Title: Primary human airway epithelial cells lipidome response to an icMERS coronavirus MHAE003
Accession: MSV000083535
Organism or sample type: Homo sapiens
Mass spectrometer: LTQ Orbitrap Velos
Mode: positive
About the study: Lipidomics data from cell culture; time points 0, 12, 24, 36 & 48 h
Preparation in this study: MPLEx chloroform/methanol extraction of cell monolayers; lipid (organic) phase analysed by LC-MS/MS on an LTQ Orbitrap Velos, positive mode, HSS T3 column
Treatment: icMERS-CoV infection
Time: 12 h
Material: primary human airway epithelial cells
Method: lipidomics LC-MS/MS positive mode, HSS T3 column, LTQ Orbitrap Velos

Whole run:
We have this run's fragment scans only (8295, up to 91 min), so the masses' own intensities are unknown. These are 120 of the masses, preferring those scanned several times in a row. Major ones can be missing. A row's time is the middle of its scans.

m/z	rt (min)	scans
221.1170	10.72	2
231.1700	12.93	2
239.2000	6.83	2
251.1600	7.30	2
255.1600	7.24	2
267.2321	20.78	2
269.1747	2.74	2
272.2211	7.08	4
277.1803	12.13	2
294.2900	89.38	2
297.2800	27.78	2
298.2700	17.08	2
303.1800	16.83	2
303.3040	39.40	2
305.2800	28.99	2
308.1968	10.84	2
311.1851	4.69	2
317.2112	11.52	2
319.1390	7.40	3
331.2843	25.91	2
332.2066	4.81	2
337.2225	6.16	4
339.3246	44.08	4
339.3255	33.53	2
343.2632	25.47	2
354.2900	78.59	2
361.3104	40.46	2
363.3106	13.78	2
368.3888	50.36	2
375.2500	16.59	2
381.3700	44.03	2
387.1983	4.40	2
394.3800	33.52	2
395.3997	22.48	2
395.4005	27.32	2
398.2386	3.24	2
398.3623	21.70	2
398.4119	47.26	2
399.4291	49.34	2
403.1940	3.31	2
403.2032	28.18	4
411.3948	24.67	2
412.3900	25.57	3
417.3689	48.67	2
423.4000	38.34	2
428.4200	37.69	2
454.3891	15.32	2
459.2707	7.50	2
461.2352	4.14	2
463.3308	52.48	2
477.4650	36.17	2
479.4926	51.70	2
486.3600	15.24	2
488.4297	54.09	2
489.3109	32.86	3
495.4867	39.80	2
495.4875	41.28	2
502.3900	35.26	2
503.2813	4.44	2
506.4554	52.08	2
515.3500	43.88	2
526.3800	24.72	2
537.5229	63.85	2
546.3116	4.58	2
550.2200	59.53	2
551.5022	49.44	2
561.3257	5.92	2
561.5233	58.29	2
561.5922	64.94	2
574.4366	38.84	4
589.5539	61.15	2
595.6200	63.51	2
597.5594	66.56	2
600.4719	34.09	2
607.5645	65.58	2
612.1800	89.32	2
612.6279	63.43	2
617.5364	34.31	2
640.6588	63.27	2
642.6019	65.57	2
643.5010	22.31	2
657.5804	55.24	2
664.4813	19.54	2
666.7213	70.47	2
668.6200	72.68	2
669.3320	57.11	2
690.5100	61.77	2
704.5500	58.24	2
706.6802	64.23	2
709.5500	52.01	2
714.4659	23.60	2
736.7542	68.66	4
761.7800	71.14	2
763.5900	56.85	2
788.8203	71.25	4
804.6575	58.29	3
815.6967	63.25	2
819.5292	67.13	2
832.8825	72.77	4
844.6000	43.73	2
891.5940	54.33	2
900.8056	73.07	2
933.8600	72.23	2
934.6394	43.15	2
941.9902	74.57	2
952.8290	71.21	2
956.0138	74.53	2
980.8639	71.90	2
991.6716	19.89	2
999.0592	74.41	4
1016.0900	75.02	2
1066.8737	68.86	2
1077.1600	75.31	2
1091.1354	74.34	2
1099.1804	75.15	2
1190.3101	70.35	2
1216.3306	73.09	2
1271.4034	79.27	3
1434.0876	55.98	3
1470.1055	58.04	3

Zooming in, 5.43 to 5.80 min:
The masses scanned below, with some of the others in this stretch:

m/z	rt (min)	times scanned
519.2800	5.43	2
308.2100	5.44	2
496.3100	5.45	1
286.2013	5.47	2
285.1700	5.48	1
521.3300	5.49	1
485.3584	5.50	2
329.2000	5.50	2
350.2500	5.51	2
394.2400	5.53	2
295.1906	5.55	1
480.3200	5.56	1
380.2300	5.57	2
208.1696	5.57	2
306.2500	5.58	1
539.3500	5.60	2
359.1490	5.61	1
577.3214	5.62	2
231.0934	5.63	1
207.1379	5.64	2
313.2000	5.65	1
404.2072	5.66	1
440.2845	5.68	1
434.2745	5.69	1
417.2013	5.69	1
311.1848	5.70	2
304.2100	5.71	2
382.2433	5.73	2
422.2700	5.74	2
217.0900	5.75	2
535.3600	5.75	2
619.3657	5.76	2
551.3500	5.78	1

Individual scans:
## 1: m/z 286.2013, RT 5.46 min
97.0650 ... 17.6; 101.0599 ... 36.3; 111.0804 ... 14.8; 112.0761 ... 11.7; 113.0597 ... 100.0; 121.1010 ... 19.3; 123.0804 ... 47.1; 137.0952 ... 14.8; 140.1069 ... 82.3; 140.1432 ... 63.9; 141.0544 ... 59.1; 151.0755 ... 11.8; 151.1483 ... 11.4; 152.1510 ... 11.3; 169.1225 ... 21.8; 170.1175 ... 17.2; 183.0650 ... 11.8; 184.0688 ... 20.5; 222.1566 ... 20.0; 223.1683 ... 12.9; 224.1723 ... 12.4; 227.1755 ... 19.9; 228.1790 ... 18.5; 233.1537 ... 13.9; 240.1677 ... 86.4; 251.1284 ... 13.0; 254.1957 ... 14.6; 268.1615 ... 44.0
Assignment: Tentative composition C15H28NO4+. A better scan would help confirm this.
Peaks: 97.0650 C6H9O+ loss of C9H19NO3; 101.0599 C5H9O2+ loss of C10H19NO2; 111.0804 C7H11O+ loss of C8H17NO3; 112.0761 C6H10NO+ loss of C9H18O3; 113.0597 C6H9O2+ loss of C9H19NO2; 121.1010 C9H13+ loss of C6H15NO4; 123.0804 C8H11O+ loss of C7H17NO3; 137.0952 C9H13O+ loss of C6H15NO3; 140.1069 C8H14NO+ loss of C7H14O3; 140.1432 C9H18N+ loss of C6H10O4; 141.0544 C7H9O3+ loss of C8H19NO; 151.0755 C9H11O2+; 151.1483 C11H19+ loss of C4H9NO4; 169.1225 C10H17O2+ loss of C5H11NO2; 170.1175 C9H16NO2+ loss of C6H12O2; 223.1683 C14H23O2+ loss of CH5NO2; 233.1537 C15H21O2+ loss of 2 H2O + NH3

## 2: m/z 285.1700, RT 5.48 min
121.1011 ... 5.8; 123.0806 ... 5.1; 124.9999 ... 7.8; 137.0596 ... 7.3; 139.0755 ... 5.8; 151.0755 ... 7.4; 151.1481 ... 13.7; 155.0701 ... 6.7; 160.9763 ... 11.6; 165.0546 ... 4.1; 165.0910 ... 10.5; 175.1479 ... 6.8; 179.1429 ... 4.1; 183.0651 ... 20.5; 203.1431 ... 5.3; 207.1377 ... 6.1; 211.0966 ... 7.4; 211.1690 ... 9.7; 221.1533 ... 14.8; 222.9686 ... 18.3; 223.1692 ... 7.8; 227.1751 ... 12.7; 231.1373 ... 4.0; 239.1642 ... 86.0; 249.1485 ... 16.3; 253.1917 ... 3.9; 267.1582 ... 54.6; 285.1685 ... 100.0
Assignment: Likely formula C15H24O5 ([M+H]+, ion C15H25O5+).
Peaks: 121.1011 C9H13+ loss of C6H12O5; 123.0806 C8H11O+ loss of C7H14O4; 137.0596 C8H9O2+ loss of C7H16O3; 139.0755 C8H11O2+ loss of C7H14O3; 151.0755 C9H11O2+ loss of C6H14O3; 151.1481 C11H19+ loss of C4H6O5; 155.0701 C8H11O3+ loss of C7H14O2; 165.0910 C10H13O2+ loss of C5H12O3; 175.1479 C13H19+ loss of C2H6O5; 179.1429 C12H19O+ loss of C3H6O4; 183.0651 C9H11O4+ loss of C6H14O; 203.1431 C14H19O+; 207.1377 C13H19O2+ loss of C2H6O3; 211.0966 C11H15O4+ loss of C4H10O; 211.1690 C13H23O2+ loss of C2H2O3; 221.1533 C14H21O2+ loss of CH2O2 + H2O; 223.1692 C14H23O2+ loss of CH2O3; 231.1373 C15H19O2+ loss of 3 H2O; 239.1642 C14H23O3+ loss of CH2O2; 249.1485 C15H21O3+ loss of 2 H2O; 267.1582 C15H23O4+ loss of H2O; 285.1685 C15H25O5+ precursor

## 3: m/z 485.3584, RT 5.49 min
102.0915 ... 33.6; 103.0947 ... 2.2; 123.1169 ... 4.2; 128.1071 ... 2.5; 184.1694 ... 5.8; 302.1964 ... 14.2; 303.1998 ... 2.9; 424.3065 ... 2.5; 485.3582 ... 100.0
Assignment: Likely CC1(C)CC(OC(=O)CCC(=O)OC2CC(C)(C)N(CCO)C(C)(C)C2)CC(C)(C)N1CCO (C26H48N2O6, [M+H]+). Class: Piperidines.
Peaks: 102.0915 C5H12NO+; 123.1169 C9H15+; 128.1071 C7H14NO+; 184.1694 C11H22NO+ (piece *C1CC(C)(C)N(CCO)C(C)(C)C1); 302.1964 C15H28NO5+ (piece *OC(=O)CCC(=O)OC1CC(C)(C)N(CCO)C(C)(C)C1); 424.3065 C24H42NO5+ loss of C2H7NO; 485.3582 C26H49N2O6+ precursor
Structure candidates for C26H48N2O6 [M+H]+, most likely first: CC1(C)CC(OC(=O)CCC(=O)OC2CC(C)(C)N(CCO)C(C)(C)C2)CC(C)(C)N1CCO 71%; CCON1C(C)(C)CC(OC(=O)CCC(=O)OC2CC(C)(C)N(OCC)C(C)(C)C2)CC1(C)C 4%; other 25%

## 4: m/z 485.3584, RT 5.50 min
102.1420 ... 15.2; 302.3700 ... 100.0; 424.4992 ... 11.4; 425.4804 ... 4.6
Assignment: Ion formula C26H49N2O6+; adduct and structure open. A better scan would help confirm this. Some main peaks are unassigned, so the spectrum may be mixed.

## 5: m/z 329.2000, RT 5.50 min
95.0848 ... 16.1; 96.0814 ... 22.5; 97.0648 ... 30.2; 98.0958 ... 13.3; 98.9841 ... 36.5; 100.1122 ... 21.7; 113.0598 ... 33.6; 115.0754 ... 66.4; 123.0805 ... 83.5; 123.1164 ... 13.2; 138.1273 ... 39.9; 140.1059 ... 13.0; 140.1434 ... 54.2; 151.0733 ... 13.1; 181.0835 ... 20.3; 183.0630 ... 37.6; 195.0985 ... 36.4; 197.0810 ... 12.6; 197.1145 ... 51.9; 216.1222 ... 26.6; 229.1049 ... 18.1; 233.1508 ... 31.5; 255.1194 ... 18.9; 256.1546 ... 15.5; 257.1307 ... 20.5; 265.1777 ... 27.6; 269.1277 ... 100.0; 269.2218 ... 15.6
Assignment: Low-mass fragments fit 140.1434 C9H18N+, 138.1273 C9H16N+, 123.1164 C9H15+, 100.1122 C6H14N+, 98.0958 C6H12N+, 96.0814 C6H10N+, 95.0848 C7H11+.

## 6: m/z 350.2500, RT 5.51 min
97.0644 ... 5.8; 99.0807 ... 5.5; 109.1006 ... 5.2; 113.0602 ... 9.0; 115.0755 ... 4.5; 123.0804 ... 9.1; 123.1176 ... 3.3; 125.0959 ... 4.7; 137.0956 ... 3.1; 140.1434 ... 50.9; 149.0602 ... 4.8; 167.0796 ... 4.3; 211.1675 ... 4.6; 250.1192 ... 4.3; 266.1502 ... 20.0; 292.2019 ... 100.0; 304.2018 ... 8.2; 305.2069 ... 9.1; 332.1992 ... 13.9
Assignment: Low-mass fragments fit 140.1434 C9H18N+, 113.0602 C6H9O2+, 109.1006 C8H13+.

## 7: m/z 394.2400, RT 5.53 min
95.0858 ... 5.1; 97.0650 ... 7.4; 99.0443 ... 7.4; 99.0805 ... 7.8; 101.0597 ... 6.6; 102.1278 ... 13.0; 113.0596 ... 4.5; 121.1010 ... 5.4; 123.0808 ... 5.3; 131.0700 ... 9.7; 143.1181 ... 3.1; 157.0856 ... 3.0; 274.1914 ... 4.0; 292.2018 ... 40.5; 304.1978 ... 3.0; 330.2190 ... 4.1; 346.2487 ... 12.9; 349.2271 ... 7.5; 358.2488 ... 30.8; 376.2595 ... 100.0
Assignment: Low-mass fragments fit 123.0808 C8H11O+, 121.1010 C9H13+, 102.1278 C6H16N+, 95.0858 C7H11+.

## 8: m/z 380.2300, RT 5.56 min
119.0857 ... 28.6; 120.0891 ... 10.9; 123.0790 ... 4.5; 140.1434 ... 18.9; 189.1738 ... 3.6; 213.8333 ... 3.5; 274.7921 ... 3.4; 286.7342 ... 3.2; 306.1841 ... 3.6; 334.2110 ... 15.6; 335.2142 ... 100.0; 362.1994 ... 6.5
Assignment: Low-mass fragments fit 140.1434 C9H18N+, 119.0857 C9H11+.

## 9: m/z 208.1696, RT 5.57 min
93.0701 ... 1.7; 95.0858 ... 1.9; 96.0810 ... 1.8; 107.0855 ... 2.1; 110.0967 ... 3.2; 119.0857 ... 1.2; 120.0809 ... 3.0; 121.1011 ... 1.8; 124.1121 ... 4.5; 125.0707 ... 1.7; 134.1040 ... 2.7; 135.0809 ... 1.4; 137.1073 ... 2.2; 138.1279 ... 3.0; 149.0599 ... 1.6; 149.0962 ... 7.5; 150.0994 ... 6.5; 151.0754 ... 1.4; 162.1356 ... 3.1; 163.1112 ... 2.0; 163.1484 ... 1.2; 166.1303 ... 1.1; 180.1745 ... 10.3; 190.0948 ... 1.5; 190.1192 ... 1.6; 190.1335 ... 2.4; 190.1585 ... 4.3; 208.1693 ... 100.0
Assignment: Ion formula C13H22NO+; adduct and structure open.
Peaks: 93.0701 C7H9+ loss of C6H13NO; 95.0858 C7H11+ loss of C6H11NO; 96.0810 C6H10N+ loss of C7H12O; 107.0855 C8H11+ loss of C5H11NO; 110.0967 C7H12N+ loss of C6H10O; 119.0857 C9H11+ loss of C4H11NO; 120.0809 C8H10N+ loss of C5H12O; 121.1011 C9H13+ loss of C4H9NO; 124.1121 C8H14N+ loss of C5H8O; 135.0809 C9H11O+ loss of C4H11N; 138.1279 C9H16N+ loss of C4H6O; 149.0962 C10H13O+ loss of C3H9N; 163.1112 C11H15O+ loss of C2H7N; 163.1484 C12H19+ loss of CH3NO; 180.1745 C12H22N+ loss of CO; 190.1585 C13H20N+ loss of H2O; 208.1693 C13H22NO+ precursor

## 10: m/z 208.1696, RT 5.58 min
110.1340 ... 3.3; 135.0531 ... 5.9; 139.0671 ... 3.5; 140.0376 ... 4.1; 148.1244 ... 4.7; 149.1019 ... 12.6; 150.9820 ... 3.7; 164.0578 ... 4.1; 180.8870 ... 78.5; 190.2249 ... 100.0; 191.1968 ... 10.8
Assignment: Ion formula C13H22NO+; adduct and structure open. A better scan would help confirm this. Some main peaks are unassigned, so the spectrum may be mixed.

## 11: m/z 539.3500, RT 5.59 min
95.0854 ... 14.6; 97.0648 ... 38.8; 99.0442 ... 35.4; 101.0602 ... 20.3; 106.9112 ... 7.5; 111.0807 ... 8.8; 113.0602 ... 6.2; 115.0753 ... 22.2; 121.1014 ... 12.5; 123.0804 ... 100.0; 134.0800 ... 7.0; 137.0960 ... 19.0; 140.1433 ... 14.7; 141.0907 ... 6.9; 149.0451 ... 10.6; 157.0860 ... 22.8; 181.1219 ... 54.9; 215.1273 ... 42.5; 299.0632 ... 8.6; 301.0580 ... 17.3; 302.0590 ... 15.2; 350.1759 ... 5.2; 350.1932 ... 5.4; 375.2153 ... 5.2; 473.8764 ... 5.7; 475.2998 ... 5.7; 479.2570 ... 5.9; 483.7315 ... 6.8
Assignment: Tentative formulas, best first: C29H51N2O5S+, score 0.34. Low-mass fragments fit 140.1433 C9H18N+, 121.1014 C9H13+, 113.0602 C6H9O2+, 101.0602 C5H9O2+, 95.0854 C7H11+.

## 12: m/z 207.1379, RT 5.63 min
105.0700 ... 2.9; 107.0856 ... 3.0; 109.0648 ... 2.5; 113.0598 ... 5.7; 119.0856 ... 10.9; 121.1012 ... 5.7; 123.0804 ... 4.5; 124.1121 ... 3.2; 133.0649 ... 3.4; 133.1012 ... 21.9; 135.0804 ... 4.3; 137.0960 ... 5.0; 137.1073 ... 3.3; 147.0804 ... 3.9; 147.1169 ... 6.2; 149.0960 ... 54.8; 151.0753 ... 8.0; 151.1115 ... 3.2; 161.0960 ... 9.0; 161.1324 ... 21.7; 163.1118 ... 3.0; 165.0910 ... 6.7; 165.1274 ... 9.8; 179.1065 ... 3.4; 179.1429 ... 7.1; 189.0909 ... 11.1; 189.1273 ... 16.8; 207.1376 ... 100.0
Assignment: Ion formula C13H19O2+; adduct and structure open.
Peaks: 105.0700 C8H9+ loss of C5H10O2; 107.0856 C8H11+ loss of C5H8O2; 109.0648 C7H9O+ loss of C6H10O; 113.0598 C6H9O2+ loss of C7H10; 119.0856 C9H11+ loss of C4H8O2; 121.1012 C9H13+ loss of C4H6O2; 123.0804 C8H11O+ loss of C5H8O; 133.0649 C9H9O+ loss of C4H10O; 133.1012 C10H13+ loss of C3H6O2; 135.0804 C9H11O+ loss of C4H8O; 137.0960 C9H13O+ loss of C4H6O; 147.0804 C10H11O+ loss of C3H8O; 147.1169 C11H15+ loss of C2H4O2; 149.0960 C10H13O+ loss of C3H6O; 151.0753 C9H11O2+ loss of C4H8; 151.1115 C10H15O+ loss of C3H4O; 161.0960 C11H13O+ loss of C2H6O; 161.1324 C12H17+ loss of CH2O2; 163.1118 C11H15O+ loss of C2H4O; 165.0910 C10H13O2+ loss of C3H6; 165.1274 C11H17O+ loss of C2H2O; 179.1065 C11H15O2+ loss of C2H4; 179.1429 C12H19O+ loss of CO; 189.1273 C13H17O+ loss of H2O; 207.1376 C13H19O2+ precursor

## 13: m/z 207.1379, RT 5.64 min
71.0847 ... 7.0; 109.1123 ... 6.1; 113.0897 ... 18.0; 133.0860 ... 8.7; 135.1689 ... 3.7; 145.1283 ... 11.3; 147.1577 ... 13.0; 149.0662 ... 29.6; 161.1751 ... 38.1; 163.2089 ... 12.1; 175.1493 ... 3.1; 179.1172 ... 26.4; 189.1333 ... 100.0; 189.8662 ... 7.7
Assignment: Ion formula C13H19O2+; adduct and structure open. A better scan would help confirm this. Some main peaks are unassigned, so the spectrum may be mixed.

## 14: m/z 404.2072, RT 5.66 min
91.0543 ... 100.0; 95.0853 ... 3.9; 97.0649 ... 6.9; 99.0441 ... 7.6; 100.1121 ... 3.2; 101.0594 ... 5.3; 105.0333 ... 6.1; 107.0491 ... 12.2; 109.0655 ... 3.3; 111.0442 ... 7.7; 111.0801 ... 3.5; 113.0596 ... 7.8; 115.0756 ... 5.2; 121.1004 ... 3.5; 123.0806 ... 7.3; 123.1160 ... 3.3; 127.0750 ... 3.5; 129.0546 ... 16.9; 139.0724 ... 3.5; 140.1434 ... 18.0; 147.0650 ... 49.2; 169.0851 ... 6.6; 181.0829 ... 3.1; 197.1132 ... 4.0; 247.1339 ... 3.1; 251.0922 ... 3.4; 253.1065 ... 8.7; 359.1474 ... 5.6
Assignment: Ion formula C22H30NO6+; adduct and structure open.
Peaks: 91.0543 C7H7+; 97.0649 C6H9O+; 99.0441 C5H7O2+; 101.0594 C5H9O2+; 105.0333 C7H5O+; 107.0491 C7H7O+; 111.0442 C6H7O2+; 113.0596 C6H9O2+; 115.0756 C6H11O2+; 123.0806 C8H11O+; 129.0546 C6H9O3+; 147.0650 C6H11O4+; 169.0851 C9H13O3+; 253.1065 C13H17O5+ loss of C9H13NO; 359.1474 C20H23O6+ loss of C2H7N

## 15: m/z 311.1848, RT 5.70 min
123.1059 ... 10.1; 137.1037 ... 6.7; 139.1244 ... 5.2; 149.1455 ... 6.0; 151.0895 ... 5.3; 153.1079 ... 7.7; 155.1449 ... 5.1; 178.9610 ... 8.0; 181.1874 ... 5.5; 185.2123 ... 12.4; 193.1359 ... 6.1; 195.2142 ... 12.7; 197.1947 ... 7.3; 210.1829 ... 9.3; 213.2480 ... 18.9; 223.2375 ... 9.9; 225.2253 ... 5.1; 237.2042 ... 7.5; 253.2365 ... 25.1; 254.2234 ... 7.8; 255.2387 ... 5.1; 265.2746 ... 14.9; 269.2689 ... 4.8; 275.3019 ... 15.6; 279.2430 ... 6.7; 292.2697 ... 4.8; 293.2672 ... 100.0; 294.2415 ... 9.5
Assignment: Tentative composition C17H27O5+. A better scan would help confirm this. Some main peaks are unassigned, so the spectrum may be mixed.

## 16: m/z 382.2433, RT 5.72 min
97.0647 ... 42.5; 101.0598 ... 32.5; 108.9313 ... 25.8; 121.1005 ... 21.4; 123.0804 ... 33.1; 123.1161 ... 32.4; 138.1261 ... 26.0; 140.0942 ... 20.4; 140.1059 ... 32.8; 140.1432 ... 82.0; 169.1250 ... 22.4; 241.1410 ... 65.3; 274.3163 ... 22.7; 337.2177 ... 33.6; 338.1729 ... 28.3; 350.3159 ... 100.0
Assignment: Low-mass fragments fit 140.1432 C9H18N+, 121.1005 C9H13+.

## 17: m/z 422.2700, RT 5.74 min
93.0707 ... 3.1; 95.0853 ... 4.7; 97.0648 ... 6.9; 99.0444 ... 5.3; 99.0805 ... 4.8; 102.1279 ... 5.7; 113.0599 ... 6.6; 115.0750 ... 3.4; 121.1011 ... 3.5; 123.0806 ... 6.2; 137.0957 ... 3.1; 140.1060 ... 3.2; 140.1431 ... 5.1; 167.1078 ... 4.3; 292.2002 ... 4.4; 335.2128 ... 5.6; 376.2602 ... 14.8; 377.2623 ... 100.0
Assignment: Low-mass fragments fit 140.1431 C9H18N+, 102.1279 C6H16N+, 99.0444 C5H7O2+.

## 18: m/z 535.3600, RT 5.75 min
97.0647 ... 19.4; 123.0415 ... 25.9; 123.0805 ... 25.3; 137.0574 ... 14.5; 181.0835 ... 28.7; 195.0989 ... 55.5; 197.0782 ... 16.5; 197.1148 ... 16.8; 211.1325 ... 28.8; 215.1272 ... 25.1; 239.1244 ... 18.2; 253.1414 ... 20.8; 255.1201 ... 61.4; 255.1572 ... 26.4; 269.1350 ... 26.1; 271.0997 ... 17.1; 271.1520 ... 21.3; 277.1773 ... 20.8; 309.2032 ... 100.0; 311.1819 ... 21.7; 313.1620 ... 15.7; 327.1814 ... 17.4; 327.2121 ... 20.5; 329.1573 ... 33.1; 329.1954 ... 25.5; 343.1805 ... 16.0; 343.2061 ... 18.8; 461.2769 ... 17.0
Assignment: Unknown.

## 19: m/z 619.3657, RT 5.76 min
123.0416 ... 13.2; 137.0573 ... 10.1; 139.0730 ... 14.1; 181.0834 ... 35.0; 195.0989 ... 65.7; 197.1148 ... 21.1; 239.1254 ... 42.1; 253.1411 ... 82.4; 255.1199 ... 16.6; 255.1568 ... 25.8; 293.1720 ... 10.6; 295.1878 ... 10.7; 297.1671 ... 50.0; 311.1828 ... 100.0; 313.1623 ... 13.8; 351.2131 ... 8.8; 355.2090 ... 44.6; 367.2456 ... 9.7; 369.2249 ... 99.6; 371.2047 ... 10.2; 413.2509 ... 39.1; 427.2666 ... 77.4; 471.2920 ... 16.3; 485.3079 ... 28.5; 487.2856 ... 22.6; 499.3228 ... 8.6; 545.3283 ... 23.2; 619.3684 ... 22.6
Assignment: Unassigned.

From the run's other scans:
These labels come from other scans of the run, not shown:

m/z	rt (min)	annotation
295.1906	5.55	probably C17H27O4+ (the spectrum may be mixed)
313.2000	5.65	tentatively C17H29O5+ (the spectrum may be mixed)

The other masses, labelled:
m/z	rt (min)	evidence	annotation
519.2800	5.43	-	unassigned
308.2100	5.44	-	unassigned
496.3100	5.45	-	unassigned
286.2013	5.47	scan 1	tentatively C15H28NO4+
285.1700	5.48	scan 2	probably C15H24O5 [M+H]+
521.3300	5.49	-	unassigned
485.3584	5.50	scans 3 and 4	likely CC1(C)CC(OC(=O)CCC(=O)OC2CC(C)(C)N(CCO)C(C)(C)C2)CC(C)(C)N1CCO, C26H48N2O6 [M+H]+, usually a lab contaminant
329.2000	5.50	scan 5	unassigned
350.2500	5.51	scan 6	unassigned
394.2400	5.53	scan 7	unassigned
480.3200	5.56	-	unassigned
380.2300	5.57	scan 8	unassigned
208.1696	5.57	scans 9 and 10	C13H22NO+
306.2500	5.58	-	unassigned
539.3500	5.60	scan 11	unassigned
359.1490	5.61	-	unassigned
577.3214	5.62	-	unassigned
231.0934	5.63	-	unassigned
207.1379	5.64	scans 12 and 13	C13H19O2+
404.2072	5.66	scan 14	C22H30NO6+
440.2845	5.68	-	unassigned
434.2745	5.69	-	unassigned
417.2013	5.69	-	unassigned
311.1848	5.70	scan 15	tentatively C17H27O5+ (the spectrum may be mixed)
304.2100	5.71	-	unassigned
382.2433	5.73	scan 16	unassigned
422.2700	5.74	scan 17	unassigned
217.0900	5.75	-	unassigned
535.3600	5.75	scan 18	unassigned
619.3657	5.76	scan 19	unassigned
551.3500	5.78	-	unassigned